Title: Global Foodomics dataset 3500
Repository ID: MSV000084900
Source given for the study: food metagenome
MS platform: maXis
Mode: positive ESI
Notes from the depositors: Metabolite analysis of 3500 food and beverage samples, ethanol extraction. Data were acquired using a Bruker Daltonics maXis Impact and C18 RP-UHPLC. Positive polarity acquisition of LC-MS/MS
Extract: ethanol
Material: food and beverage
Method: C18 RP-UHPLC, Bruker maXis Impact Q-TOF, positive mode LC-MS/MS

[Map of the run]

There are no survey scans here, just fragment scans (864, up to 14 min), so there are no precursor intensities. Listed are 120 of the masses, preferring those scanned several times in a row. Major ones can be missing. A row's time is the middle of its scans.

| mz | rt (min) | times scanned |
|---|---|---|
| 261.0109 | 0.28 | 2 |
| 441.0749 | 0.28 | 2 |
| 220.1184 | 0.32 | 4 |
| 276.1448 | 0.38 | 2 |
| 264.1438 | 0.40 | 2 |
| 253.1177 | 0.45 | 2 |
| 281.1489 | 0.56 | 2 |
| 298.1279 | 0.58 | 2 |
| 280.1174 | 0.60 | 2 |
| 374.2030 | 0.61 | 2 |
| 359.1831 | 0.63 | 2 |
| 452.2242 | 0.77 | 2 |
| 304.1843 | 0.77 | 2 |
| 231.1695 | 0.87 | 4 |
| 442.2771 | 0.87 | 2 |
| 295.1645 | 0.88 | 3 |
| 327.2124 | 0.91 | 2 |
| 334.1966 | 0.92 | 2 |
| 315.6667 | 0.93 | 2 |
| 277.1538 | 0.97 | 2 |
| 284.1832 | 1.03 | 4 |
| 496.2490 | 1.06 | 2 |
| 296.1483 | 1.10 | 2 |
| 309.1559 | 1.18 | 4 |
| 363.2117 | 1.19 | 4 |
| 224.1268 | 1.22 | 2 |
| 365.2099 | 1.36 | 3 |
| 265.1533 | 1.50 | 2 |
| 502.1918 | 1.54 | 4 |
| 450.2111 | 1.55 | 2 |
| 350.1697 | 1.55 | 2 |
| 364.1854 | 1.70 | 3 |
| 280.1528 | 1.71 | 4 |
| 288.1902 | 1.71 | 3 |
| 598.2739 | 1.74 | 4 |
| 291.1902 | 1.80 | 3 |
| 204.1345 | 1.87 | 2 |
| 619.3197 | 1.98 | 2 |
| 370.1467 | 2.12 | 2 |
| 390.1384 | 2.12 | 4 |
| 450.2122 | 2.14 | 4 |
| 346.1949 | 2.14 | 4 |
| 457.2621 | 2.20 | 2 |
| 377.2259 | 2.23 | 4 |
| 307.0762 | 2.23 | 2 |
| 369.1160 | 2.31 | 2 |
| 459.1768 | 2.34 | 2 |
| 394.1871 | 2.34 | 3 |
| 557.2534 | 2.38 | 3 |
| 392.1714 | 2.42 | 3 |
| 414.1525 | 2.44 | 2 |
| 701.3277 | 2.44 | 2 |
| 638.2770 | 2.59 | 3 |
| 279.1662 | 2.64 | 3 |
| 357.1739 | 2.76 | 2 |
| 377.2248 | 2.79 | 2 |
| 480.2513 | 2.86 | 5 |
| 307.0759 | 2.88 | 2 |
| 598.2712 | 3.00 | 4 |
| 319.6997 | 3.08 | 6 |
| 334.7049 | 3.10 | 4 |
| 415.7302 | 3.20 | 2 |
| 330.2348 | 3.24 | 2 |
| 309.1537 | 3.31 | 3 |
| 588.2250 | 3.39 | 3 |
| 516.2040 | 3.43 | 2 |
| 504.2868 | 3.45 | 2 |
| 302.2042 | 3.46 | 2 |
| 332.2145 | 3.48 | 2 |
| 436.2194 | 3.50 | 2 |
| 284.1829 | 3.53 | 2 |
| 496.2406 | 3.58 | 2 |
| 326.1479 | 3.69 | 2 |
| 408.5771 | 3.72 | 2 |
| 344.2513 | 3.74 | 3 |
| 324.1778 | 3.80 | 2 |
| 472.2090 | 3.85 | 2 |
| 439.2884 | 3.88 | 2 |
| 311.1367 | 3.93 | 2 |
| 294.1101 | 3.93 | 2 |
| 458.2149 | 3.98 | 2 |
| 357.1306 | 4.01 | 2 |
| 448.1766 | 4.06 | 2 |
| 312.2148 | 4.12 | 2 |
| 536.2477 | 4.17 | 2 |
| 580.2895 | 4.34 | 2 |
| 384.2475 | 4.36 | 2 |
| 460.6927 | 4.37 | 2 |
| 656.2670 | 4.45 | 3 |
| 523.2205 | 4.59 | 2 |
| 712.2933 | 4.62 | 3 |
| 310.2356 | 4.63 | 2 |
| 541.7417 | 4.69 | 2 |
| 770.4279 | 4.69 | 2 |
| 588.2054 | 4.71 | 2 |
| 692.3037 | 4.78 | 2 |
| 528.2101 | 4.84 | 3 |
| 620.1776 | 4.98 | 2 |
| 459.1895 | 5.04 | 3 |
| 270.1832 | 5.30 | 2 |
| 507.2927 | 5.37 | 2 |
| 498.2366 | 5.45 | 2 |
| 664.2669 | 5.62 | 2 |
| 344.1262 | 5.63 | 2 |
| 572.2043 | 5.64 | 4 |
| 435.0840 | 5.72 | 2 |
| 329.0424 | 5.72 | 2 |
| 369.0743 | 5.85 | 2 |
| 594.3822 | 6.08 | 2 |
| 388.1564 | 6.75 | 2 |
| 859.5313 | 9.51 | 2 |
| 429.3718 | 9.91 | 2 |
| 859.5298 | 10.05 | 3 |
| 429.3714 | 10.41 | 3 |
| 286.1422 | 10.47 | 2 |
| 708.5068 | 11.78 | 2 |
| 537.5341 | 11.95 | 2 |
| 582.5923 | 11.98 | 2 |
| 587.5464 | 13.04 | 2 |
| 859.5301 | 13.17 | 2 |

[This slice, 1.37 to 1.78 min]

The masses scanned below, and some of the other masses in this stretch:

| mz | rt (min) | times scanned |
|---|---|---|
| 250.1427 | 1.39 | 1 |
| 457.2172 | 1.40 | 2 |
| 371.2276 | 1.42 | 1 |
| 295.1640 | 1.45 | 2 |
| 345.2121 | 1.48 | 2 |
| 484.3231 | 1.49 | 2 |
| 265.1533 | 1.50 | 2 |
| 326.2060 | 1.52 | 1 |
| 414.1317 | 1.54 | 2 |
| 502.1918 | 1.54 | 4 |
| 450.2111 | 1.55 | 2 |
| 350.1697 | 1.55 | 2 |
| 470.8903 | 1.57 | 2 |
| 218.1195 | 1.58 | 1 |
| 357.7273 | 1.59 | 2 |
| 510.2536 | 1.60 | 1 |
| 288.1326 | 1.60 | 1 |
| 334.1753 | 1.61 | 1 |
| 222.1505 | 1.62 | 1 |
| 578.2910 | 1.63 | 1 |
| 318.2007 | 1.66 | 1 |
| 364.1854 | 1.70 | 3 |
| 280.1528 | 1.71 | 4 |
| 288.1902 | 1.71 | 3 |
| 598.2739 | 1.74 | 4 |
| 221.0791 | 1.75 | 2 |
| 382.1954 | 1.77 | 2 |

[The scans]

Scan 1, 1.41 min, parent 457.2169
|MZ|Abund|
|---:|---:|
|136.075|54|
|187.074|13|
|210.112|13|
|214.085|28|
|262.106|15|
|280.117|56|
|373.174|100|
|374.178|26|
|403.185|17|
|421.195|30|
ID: Likely formula C21H32N2O9 ([M+H]+, ion C21H33N2O9+). Confidence 0.91. Likely class: Carboxylic acids and derivatives.
Fragment ions: 136.075 C8H10NO+ | 187.074 C12H11O2+ | 210.112 C11H16NO3+ | 214.085 C13H12NO2+ | 262.106 C14H16NO4+ | 280.117 C14H18NO5+ | 373.174 C20H25N2O5+ | 403.185 C21H27N2O6+ (loss of 3 H2O) | 421.195 C21H29N2O7+ (loss of 2 H2O)

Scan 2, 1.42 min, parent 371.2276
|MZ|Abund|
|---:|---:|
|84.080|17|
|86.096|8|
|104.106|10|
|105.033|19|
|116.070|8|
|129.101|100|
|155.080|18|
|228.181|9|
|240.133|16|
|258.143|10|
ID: Tentative composition C17H31N4O5+. Confidence 0.65.
Fragment ions: 84.080 C5H10N+ | 86.096 C5H12N+ | 104.106 C5H14NO+ | 105.033 C7H5O+ | 116.070 C5H10NO2+ | 129.101 C6H13N2O+ | 155.080 C7H11N2O2+ | 240.133 C11H18N3O3+ | 258.143 C11H20N3O4+

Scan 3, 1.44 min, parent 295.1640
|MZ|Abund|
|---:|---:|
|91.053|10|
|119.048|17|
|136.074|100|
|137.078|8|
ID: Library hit: H-Tyr-Leu-OH; C15H22N2O4; [M+H]+; Oc1ccc(CC(N)C(=O)NC(CC(C)C)C(=O)O)cc1. The isomer H-Tyr-Ile-OH (CCC(C)C(NC(=O)C(N)Cc1ccc(O)cc1)C(=O)O) fits about as well. Class: Carboxylic acids and derivatives.
Fragment ions: 91.053 C7H7+ | 119.048 C8H7O+ | 136.074 C8H10NO+

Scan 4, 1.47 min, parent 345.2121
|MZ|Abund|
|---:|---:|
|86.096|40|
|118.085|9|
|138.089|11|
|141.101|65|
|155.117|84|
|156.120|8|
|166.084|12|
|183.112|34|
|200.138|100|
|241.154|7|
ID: Likely formula C15H28N4O5 ([M+H]+, ion C15H29N4O5+). Confidence 1.00.
Fragment ions: 86.096 C5H12N+ | 118.085 C5H12NO2+ | 141.101 C7H13N2O+ | 155.117 C8H15N2O+ | 166.084 C9H12NO2+ | 183.112 C9H15N2O2+ | 200.138 C9H18N3O2+ | 241.154 C12H21N2O3+
Chance of each structure for C15H28N4O5 [M+H]+: Asn-Leu-Val, CC(C)CC(NC(=O)C(N)CC(N)=O)C(=O)NC(C(=O)O)C(C)C, p=15% | Asn-Ile-Val, CCC(C)C(NC(=O)C(N)CC(N)=O)C(=O)NC(C(=O)O)C(C)C, p=11% | not listed, p=74%

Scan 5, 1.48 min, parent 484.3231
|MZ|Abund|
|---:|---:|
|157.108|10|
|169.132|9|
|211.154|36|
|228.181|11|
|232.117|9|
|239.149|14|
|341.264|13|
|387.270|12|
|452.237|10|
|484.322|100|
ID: No formula scored well. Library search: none.

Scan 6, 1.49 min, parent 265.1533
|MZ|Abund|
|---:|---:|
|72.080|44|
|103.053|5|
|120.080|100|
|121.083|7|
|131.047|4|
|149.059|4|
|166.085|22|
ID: Likely formula C14H20N2O3 ([M+H]+, ion C14H21N2O3+). Confidence 1.00. Likely class: Carboxylic acids and derivatives.
Fragment ions: 72.080 C4H10N+ | 103.053 C8H7+ | 120.080 C8H10N+ | 166.085 C9H12NO2+ (loss of C5H9NO)
Chance of each structure for C14H20N2O3 [M+H]+: Valylphenylalanine, CC(C)C(N)C(=O)NC(Cc1ccccc1)C(=O)O, p=10% | not listed, p=90%

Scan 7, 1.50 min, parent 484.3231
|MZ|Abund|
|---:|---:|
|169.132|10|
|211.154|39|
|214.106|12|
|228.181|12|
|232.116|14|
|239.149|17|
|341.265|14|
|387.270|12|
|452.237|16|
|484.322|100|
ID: Tentative composition C22H42N7O5+. Confidence 0.58.
Fragment ions: 169.132 C9H17N2O+ | 211.154 C10H19N4O+ | 228.181 C10H22N5O+ | 239.149 C11H19N4O2+ | 387.270 C17H35N6O4+ (loss of C5H7NO) | 484.322 precursor

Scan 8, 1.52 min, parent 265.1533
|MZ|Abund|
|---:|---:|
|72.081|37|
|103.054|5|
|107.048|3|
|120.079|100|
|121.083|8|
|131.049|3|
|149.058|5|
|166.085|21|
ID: Likely formula C14H20N2O3 ([M+H]+, ion C14H21N2O3+). Confidence 1.00. Likely class: Carboxylic acids and derivatives.
Fragment ions: 72.081 C4H10N+ | 103.054 C8H7+ | 120.079 C8H10N+ | 149.058 C9H9O2+ | 166.085 C9H12NO2+ (loss of C5H9NO)
Chance of each structure for C14H20N2O3 [M+H]+: Valylphenylalanine, CC(C)C(N)C(=O)NC(Cc1ccccc1)C(=O)O, p=10% | not listed, p=90%

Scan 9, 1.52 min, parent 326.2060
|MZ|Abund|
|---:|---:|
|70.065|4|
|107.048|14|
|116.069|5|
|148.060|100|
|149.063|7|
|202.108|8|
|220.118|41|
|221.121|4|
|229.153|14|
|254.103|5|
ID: Likely formula C16H27N3O4 ([M+H]+, ion C16H28N3O4+). Confidence 0.83. Likely class: Polypeptides. A better scan would help confirm this.
Fragment ions: 70.065 C4H8N+ | 107.048 C7H7O+ | 116.069 C5H10NO2+ | 148.060 C5H10NO4+ | 229.153 C11H21N2O3+ (loss of C5H7NO)
Chance of each structure for C16H27N3O4 [M+H]+: Ile-Pro-Pro, CCC(C)C(N)C(=O)N1CCCC1C(=O)N1CCCC1C(=O)O, p=28% | Leu-Pro-Pro, CC(C)CC(N)C(=O)N1CCCC1C(=O)N1CCCC1C(=O)O, p=24% | not listed, p=48%

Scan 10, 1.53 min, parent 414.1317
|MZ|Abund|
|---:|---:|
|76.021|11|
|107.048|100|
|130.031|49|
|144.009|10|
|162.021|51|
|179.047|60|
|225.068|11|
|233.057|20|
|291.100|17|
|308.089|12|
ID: [M+H]+ of C17H23N3O7S; a weak lead is S-(4-Hydroxybenzyl)glutathione, NC(CCC(=O)NC(CSCc1ccc(O)cc1)C(=O)NCC(=O)O)C(=O)O or something close to it. Confidence 0.61. Likely class: Carboxylic acids and derivatives.
Fragment ions: 76.021 C2H6NS+ | 107.048 C7H7O+ | 130.031 C5H8NOS+ | 162.021 C5H8NO3S+ | 225.068 C10H13N2O2S+ | 291.100 C11H19N2O5S+ | 308.089 C10H18N3O6S+
Chance of each structure for C17H23N3O7S [M+H]+: S-(4-Hydroxybenzyl)glutathione, NC(CCC(=O)NC(CSCc1ccc(O)cc1)C(=O)NCC(=O)O)C(=O)O, p=16% | NC(CCC(=O)NC(CSCc1ccccc1O)C(=O)NCC(=O)O)C(=O)O, p=3% | not listed, p=81%

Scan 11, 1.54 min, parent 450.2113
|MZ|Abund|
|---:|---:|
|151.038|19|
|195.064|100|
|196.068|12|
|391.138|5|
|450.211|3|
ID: Likely formula C23H32NO8 ([M]+, ion C23H32NO8+). Confidence 0.85. Likely class: Benzene and substituted derivatives.
Fragment ions: 151.038 C8H7O3+ | 195.064 C10H11O4+ | 391.138 C20H23O8+ (loss of C3H9N) | 450.211 precursor
Chance of each structure for C23H32NO8 [M]+: COc1cc(C(O)C(CO)Oc2ccc(C(=O)OCC[N+](C)(C)C)cc2OC)ccc1O (in silico), p=20% | not listed, p=80%

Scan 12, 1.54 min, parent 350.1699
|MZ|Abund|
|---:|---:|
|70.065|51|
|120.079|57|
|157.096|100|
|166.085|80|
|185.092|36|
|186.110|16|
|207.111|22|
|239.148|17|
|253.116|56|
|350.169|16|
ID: [M+H]+ of C17H23N3O5; a weak lead is Pro-Ser-Phe, O=C(O)C(Cc1ccccc1)NC(=O)C(CO)NC(=O)C1CCCN1 or something close to it. Confidence 0.65.
Fragment ions: 70.065 C4H8N+ | 120.079 C8H10N+ | 157.096 C7H13N2O2+ | 166.085 C9H12NO2+ | 185.092 C8H13N2O3+ | 186.110 C9H16NO3+ | 207.111 C11H15N2O2+ | 253.116 C12H17N2O4+ (loss of C5H7NO) | 350.169 precursor

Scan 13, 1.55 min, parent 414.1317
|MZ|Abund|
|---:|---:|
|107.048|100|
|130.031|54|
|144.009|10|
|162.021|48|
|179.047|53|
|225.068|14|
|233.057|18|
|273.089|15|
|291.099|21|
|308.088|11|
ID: Tentative formulas, best first: C17H24N3O7S+ 0.23. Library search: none.

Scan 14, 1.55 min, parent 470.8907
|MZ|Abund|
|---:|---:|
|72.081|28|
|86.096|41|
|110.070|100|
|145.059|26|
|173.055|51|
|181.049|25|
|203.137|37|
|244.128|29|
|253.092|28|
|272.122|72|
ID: Fragments with one fitting formula: 145.059 C5H9N2O3+, 86.096 C5H12N+, 72.081 C4H10N+. No formula scored well. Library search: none.

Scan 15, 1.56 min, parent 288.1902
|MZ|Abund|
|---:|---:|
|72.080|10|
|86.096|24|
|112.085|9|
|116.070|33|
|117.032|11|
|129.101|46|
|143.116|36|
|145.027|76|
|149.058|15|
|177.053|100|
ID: Fragments with one fitting formula: 116.070 C5H10NO2+, 86.096 C5H12N+, 72.080 C4H10N+. No formula scored well. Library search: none.

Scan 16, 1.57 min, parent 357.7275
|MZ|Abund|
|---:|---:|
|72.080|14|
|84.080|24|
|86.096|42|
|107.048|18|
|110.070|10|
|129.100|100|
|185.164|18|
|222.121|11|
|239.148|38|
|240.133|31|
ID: Fragments with one fitting formula: 86.096 C5H12N+, 84.080 C5H10N+, 72.080 C4H10N+. No formula scored well. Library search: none.

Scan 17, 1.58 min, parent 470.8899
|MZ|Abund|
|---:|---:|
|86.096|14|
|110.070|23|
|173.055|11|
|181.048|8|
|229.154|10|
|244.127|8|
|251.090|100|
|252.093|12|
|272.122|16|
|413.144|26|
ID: Fragments with one fitting formula: 86.096 C5H12N+. No formula scored well. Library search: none.

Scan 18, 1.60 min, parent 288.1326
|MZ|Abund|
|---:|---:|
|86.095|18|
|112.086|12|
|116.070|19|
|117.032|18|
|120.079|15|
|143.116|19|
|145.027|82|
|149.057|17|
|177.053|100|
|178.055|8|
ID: Ion formula C15H18N3O3+; adduct and structure open. Confidence 1.00.
Fragment ions: 86.095 C5H12N+ | 112.086 C5H10N3+ | 116.070 C5H10NO2+ | 117.032 C8H5O+ | 120.079 C8H10N+ | 145.027 C9H5O2+ | 177.053 C10H9O3+

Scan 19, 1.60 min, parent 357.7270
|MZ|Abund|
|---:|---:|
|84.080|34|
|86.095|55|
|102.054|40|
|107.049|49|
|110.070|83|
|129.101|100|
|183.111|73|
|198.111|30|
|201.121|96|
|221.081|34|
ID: Fragments with one fitting formula: 102.054 C4H8NO2+, 86.095 C5H12N+, 84.080 C5H10N+. No formula scored well. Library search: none.

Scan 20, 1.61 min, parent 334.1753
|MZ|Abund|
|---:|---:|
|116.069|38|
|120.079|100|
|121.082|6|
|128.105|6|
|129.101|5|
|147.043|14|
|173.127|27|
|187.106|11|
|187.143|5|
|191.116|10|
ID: Tentative formulas, best first: C17H24N3O4+ 0.54. If right, neutral C17H23N3O4, [M+H]+. If C17H24N3O4+: assigned ions: 191.116 C11H15N2O+, 187.143 C9H19N2O2+, 187.106 C8H15N2O3+, 173.127 C8H17N2O2+, 147.043 C9H7O2+, 129.101 C6H13N2O+, 128.105 C7H14NO+, 120.079 C8H10N+, 116.069 C5H10NO2+. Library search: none.

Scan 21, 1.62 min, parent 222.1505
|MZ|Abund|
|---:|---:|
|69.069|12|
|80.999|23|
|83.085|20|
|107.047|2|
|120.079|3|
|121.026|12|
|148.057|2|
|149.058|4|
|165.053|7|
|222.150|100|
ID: Ion formula C10H24NO2S+; adduct and structure open. Confidence 0.91. Likely class: Sulfonyls.
Fragment ions: 69.069 C5H9+ | 80.999 CH5O2S+ | 83.085 C6H11+ | 222.150 precursor

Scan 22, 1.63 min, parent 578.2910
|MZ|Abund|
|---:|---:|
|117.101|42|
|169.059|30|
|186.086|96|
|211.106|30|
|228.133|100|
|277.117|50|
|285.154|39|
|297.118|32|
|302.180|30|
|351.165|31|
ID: Fragments with one fitting formula: 117.101 C5H13N2O+. No formula scored well. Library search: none.

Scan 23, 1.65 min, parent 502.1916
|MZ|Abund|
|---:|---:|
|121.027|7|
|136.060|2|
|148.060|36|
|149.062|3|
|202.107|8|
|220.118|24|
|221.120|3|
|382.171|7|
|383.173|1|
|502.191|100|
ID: Tentative composition C23H28N5O8+. Confidence 0.51.
Fragment ions: 121.027 C7H5O2+ | 502.191 precursor

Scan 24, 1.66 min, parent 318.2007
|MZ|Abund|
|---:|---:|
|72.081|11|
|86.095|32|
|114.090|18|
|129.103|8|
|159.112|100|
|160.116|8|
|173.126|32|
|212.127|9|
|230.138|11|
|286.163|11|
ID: Likely formula C14H27N3O5 ([M+H]+, ion C14H28N3O5+). Confidence 0.94. Likely class: Carboxylic acids and derivatives.
Fragment ions: 72.081 C4H10N+ | 86.095 C5H12N+ | 114.090 C6H12NO+ | 159.112 C7H15N2O2+ | 212.127 C11H18NO3+ | 230.138 C11H20NO4+ (loss of C3H8N2O)
Chance of each structure for C14H27N3O5 [M+H]+: Ser-Val-Leu, CC(C)CC(NC(=O)C(NC(=O)C(N)CO)C(C)C)C(=O)O, p=13% | Ser-Val-Ile, CCC(C)C(NC(=O)C(NC(=O)C(N)CO)C(C)C)C(=O)O, p=7% | not listed, p=80%

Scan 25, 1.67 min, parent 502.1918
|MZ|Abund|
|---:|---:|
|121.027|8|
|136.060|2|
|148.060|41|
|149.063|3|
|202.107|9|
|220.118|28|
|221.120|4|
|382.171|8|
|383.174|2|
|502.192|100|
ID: Tentative composition C23H28N5O8+. Confidence 0.51.
Fragment ions: 121.027 C7H5O2+ | 502.192 precursor

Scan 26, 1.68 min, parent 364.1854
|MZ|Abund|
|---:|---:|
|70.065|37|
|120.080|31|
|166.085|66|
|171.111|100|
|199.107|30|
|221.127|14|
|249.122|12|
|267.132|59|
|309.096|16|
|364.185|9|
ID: [M+H]+ of C18H25N3O5; a weak lead is Pro-Thr-Phe, CC(O)C(NC(=O)C1CCCN1)C(=O)NC(Cc1ccccc1)C(=O)O or something close to it. Confidence 0.51.
Fragment ions: 70.065 C4H8N+ | 120.080 C8H10N+ | 166.085 C9H12NO2+ | 171.111 C8H15N2O2+ | 199.107 C9H15N2O3+ | 221.127 C12H17N2O2+ | 249.122 C13H17N2O3+ | 267.132 C13H19N2O4+ (loss of C5H7NO) | 364.185 precursor
Chance of each structure for C18H25N3O5 [M+H]+: Pro-Thr-Phe, CC(O)C(NC(=O)C1CCCN1)C(=O)NC(Cc1ccccc1)C(=O)O, p=36% | not listed, p=64%

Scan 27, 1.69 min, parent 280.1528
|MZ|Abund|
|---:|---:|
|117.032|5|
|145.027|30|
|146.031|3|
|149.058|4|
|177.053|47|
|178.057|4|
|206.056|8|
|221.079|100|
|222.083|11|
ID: [M]+ of C15H22NO4; a weak lead is Feruloylcholine, COc1cc(C=CC(=O)OCC[N+](C)(C)C)ccc1O or something close to it. Confidence 0.53. Likely class: Cinnamic acids and derivatives.
Fragment ions: 117.032 C8H5O+ | 145.027 C9H5O2+ | 149.058 C9H9O2+ | 177.053 C10H9O3+ | 221.079 C12H13O4+ (loss of C3H9N)
Chance of each structure for C15H22NO4 [M]+: Feruloylcholine, COc1cc(C=CC(=O)OCC[N+](C)(C)C)ccc1O, p=45% | COc1ccc(C=CC(=O)OCC[N+](C)(C)C)cc1O, p=5% | not listed, p=50%

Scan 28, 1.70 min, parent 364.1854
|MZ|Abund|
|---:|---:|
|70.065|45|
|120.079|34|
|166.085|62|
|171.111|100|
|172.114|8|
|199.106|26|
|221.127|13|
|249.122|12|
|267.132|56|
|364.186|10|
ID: [M+H]+ of C18H25N3O5; a weak lead is Pro-Thr-Phe, CC(O)C(NC(=O)C1CCCN1)C(=O)NC(Cc1ccccc1)C(=O)O or something close to it. Confidence 0.51.
Fragment ions: 70.065 C4H8N+ | 120.079 C8H10N+ | 166.085 C9H12NO2+ | 171.111 C8H15N2O2+ | 199.106 C9H15N2O3+ | 221.127 C12H17N2O2+ | 249.122 C13H17N2O3+ | 267.132 C13H19N2O4+ (loss of C5H7NO) | 364.186 precursor
Chance of each structure for C18H25N3O5 [M+H]+: Pro-Thr-Phe, CC(O)C(NC(=O)C1CCCN1)C(=O)NC(Cc1ccccc1)C(=O)O, p=36% | not listed, p=64%

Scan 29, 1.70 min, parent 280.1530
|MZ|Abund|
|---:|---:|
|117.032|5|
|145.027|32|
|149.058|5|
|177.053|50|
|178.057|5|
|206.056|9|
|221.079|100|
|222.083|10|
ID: [M]+ of C15H22NO4; a weak lead is Feruloylcholine, COc1cc(C=CC(=O)OCC[N+](C)(C)C)ccc1O or something close to it. Confidence 0.53. Likely class: Cinnamic acids and derivatives.
Fragment ions: 117.032 C8H5O+ | 145.027 C9H5O2+ | 149.058 C9H9O2+ | 177.053 C10H9O3+ | 221.079 C12H13O4+ (loss of C3H9N)
Chance of each structure for C15H22NO4 [M]+: Feruloylcholine, COc1cc(C=CC(=O)OCC[N+](C)(C)C)ccc1O, p=45% | COc1ccc(C=CC(=O)OCC[N+](C)(C)C)cc1O, p=5% | not listed, p=50%

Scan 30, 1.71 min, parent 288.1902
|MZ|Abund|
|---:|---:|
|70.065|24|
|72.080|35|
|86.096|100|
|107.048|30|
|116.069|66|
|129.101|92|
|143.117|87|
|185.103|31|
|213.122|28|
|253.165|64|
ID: Tentative composition C13H26N3O4+. Confidence 0.61.
Fragment ions: 70.065 C4H8N+ | 72.080 C4H10N+ | 86.096 C5H12N+ | 107.048 C7H7O+ | 116.069 C5H10NO2+ | 129.101 C6H13N2O+ | 143.117 C7H15N2O+ | 213.122 C10H17N2O3+ (loss of C3H9NO)
Chance of each structure for C13H25N3O4 [M+H]+: Gly-Ile-Val, CCC(C)C(NC(=O)CN)C(=O)NC(C(=O)O)C(C)C, p=15% | Gly-Val-Leu, CC(C)CC(NC(=O)C(NC(=O)CN)C(C)C)C(=O)O, p=5% | Gly-Leu-Val, CC(C)CC(NC(=O)CN)C(=O)NC(C(=O)O)C(C)C, p=5% | Val-Gly-Ile, CCC(C)C(NC(=O)CNC(=O)C(N)C(C)C)C(=O)O, p=4% | not listed, p=71%

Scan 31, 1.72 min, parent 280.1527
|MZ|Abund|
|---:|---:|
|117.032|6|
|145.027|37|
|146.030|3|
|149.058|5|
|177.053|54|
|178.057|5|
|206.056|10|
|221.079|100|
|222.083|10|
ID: [M]+ of C15H22NO4; a weak lead is Feruloylcholine, COc1cc(C=CC(=O)OCC[N+](C)(C)C)ccc1O or something close to it. Confidence 0.53. Likely class: Cinnamic acids and derivatives.
Fragment ions: 117.032 C8H5O+ | 145.027 C9H5O2+ | 149.058 C9H9O2+ | 177.053 C10H9O3+ | 221.079 C12H13O4+ (loss of C3H9N)
Chance of each structure for C15H22NO4 [M]+: Feruloylcholine, COc1cc(C=CC(=O)OCC[N+](C)(C)C)ccc1O, p=45% | COc1ccc(C=CC(=O)OCC[N+](C)(C)C)cc1O, p=5% | not listed, p=50%

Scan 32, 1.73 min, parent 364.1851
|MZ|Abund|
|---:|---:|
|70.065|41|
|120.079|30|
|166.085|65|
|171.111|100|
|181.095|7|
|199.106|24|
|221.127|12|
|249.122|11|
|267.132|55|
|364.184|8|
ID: [M+H]+ of C18H25N3O5; a weak lead is Pro-Thr-Phe, CC(O)C(NC(=O)C1CCCN1)C(=O)NC(Cc1ccccc1)C(=O)O or something close to it. Confidence 0.51.
Fragment ions: 70.065 C4H8N+ | 120.079 C8H10N+ | 166.085 C9H12NO2+ | 171.111 C8H15N2O2+ | 181.095 C9H13N2O2+ | 199.106 C9H15N2O3+ | 221.127 C12H17N2O2+ | 249.122 C13H17N2O3+ | 267.132 C13H19N2O4+ (loss of C5H7NO) | 364.184 precursor
Chance of each structure for C18H25N3O5 [M+H]+: Pro-Thr-Phe, CC(O)C(NC(=O)C1CCCN1)C(=O)NC(Cc1ccccc1)C(=O)O, p=36% | not listed, p=64%

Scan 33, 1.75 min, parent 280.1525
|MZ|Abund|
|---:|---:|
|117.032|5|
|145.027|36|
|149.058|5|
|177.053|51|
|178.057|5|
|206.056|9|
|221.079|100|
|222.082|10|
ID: [M]+ of C15H22NO4; a weak lead is Feruloylcholine, COc1cc(C=CC(=O)OCC[N+](C)(C)C)ccc1O or something close to it. Confidence 0.53. Likely class: Cinnamic acids and derivatives.
Fragment ions: 117.032 C8H5O+ | 145.027 C9H5O2+ | 149.058 C9H9O2+ | 177.053 C10H9O3+ | 221.079 C12H13O4+ (loss of C3H9N)
Chance of each structure for C15H22NO4 [M]+: Feruloylcholine, COc1cc(C=CC(=O)OCC[N+](C)(C)C)ccc1O, p=45% | COc1ccc(C=CC(=O)OCC[N+](C)(C)C)cc1O, p=5% | not listed, p=50%

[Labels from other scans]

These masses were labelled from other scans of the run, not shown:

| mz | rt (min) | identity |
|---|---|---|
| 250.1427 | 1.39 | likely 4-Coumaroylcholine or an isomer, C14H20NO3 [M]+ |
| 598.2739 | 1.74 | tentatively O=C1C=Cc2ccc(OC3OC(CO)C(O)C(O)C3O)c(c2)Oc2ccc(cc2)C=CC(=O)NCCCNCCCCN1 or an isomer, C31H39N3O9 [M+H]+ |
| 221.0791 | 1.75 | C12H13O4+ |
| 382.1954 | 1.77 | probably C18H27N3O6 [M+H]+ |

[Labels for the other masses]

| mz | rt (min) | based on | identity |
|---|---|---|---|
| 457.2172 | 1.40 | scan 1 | probably C21H32N2O9 [M+H]+ |
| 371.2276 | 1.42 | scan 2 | tentatively C17H31N4O5+ |
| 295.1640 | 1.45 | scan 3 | putatively H-Tyr-Leu-OH or an isomer, C15H22N2O4 [M+H]+ |
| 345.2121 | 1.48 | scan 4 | probably C15H28N4O5 [M+H]+ |
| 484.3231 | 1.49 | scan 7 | tentatively C22H42N7O5+ |
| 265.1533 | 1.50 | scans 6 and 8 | probably C14H20N2O3 [M+H]+ |
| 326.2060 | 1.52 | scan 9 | probably C16H27N3O4 [M+H]+ |
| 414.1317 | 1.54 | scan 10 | tentatively S-(4-Hydroxybenzyl)glutathione or an isomer, C17H23N3O7S [M+H]+ |
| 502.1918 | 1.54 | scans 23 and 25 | tentatively C23H28N5O8+ |
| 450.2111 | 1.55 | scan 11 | probably C23H32NO8 [M]+ |
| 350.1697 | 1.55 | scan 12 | tentatively Pro-Ser-Phe or an isomer, C17H23N3O5 [M+H]+ |
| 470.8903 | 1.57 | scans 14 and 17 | not assigned |
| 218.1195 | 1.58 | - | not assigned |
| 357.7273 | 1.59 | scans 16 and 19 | not assigned |
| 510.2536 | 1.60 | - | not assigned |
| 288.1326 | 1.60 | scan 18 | C15H18N3O3+ |
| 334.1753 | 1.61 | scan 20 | not assigned |
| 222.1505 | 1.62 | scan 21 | C10H24NO2S+ |
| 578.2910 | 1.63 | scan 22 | not assigned |
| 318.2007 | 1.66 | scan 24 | probably C14H27N3O5 [M+H]+ |
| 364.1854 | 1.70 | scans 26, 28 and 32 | tentatively Pro-Thr-Phe or an isomer, C18H25N3O5 [M+H]+ |
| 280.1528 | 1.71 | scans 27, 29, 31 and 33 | tentatively Feruloylcholine or an isomer, C15H22NO4 [M]+ |
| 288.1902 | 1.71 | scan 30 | tentatively C13H26N3O4+ |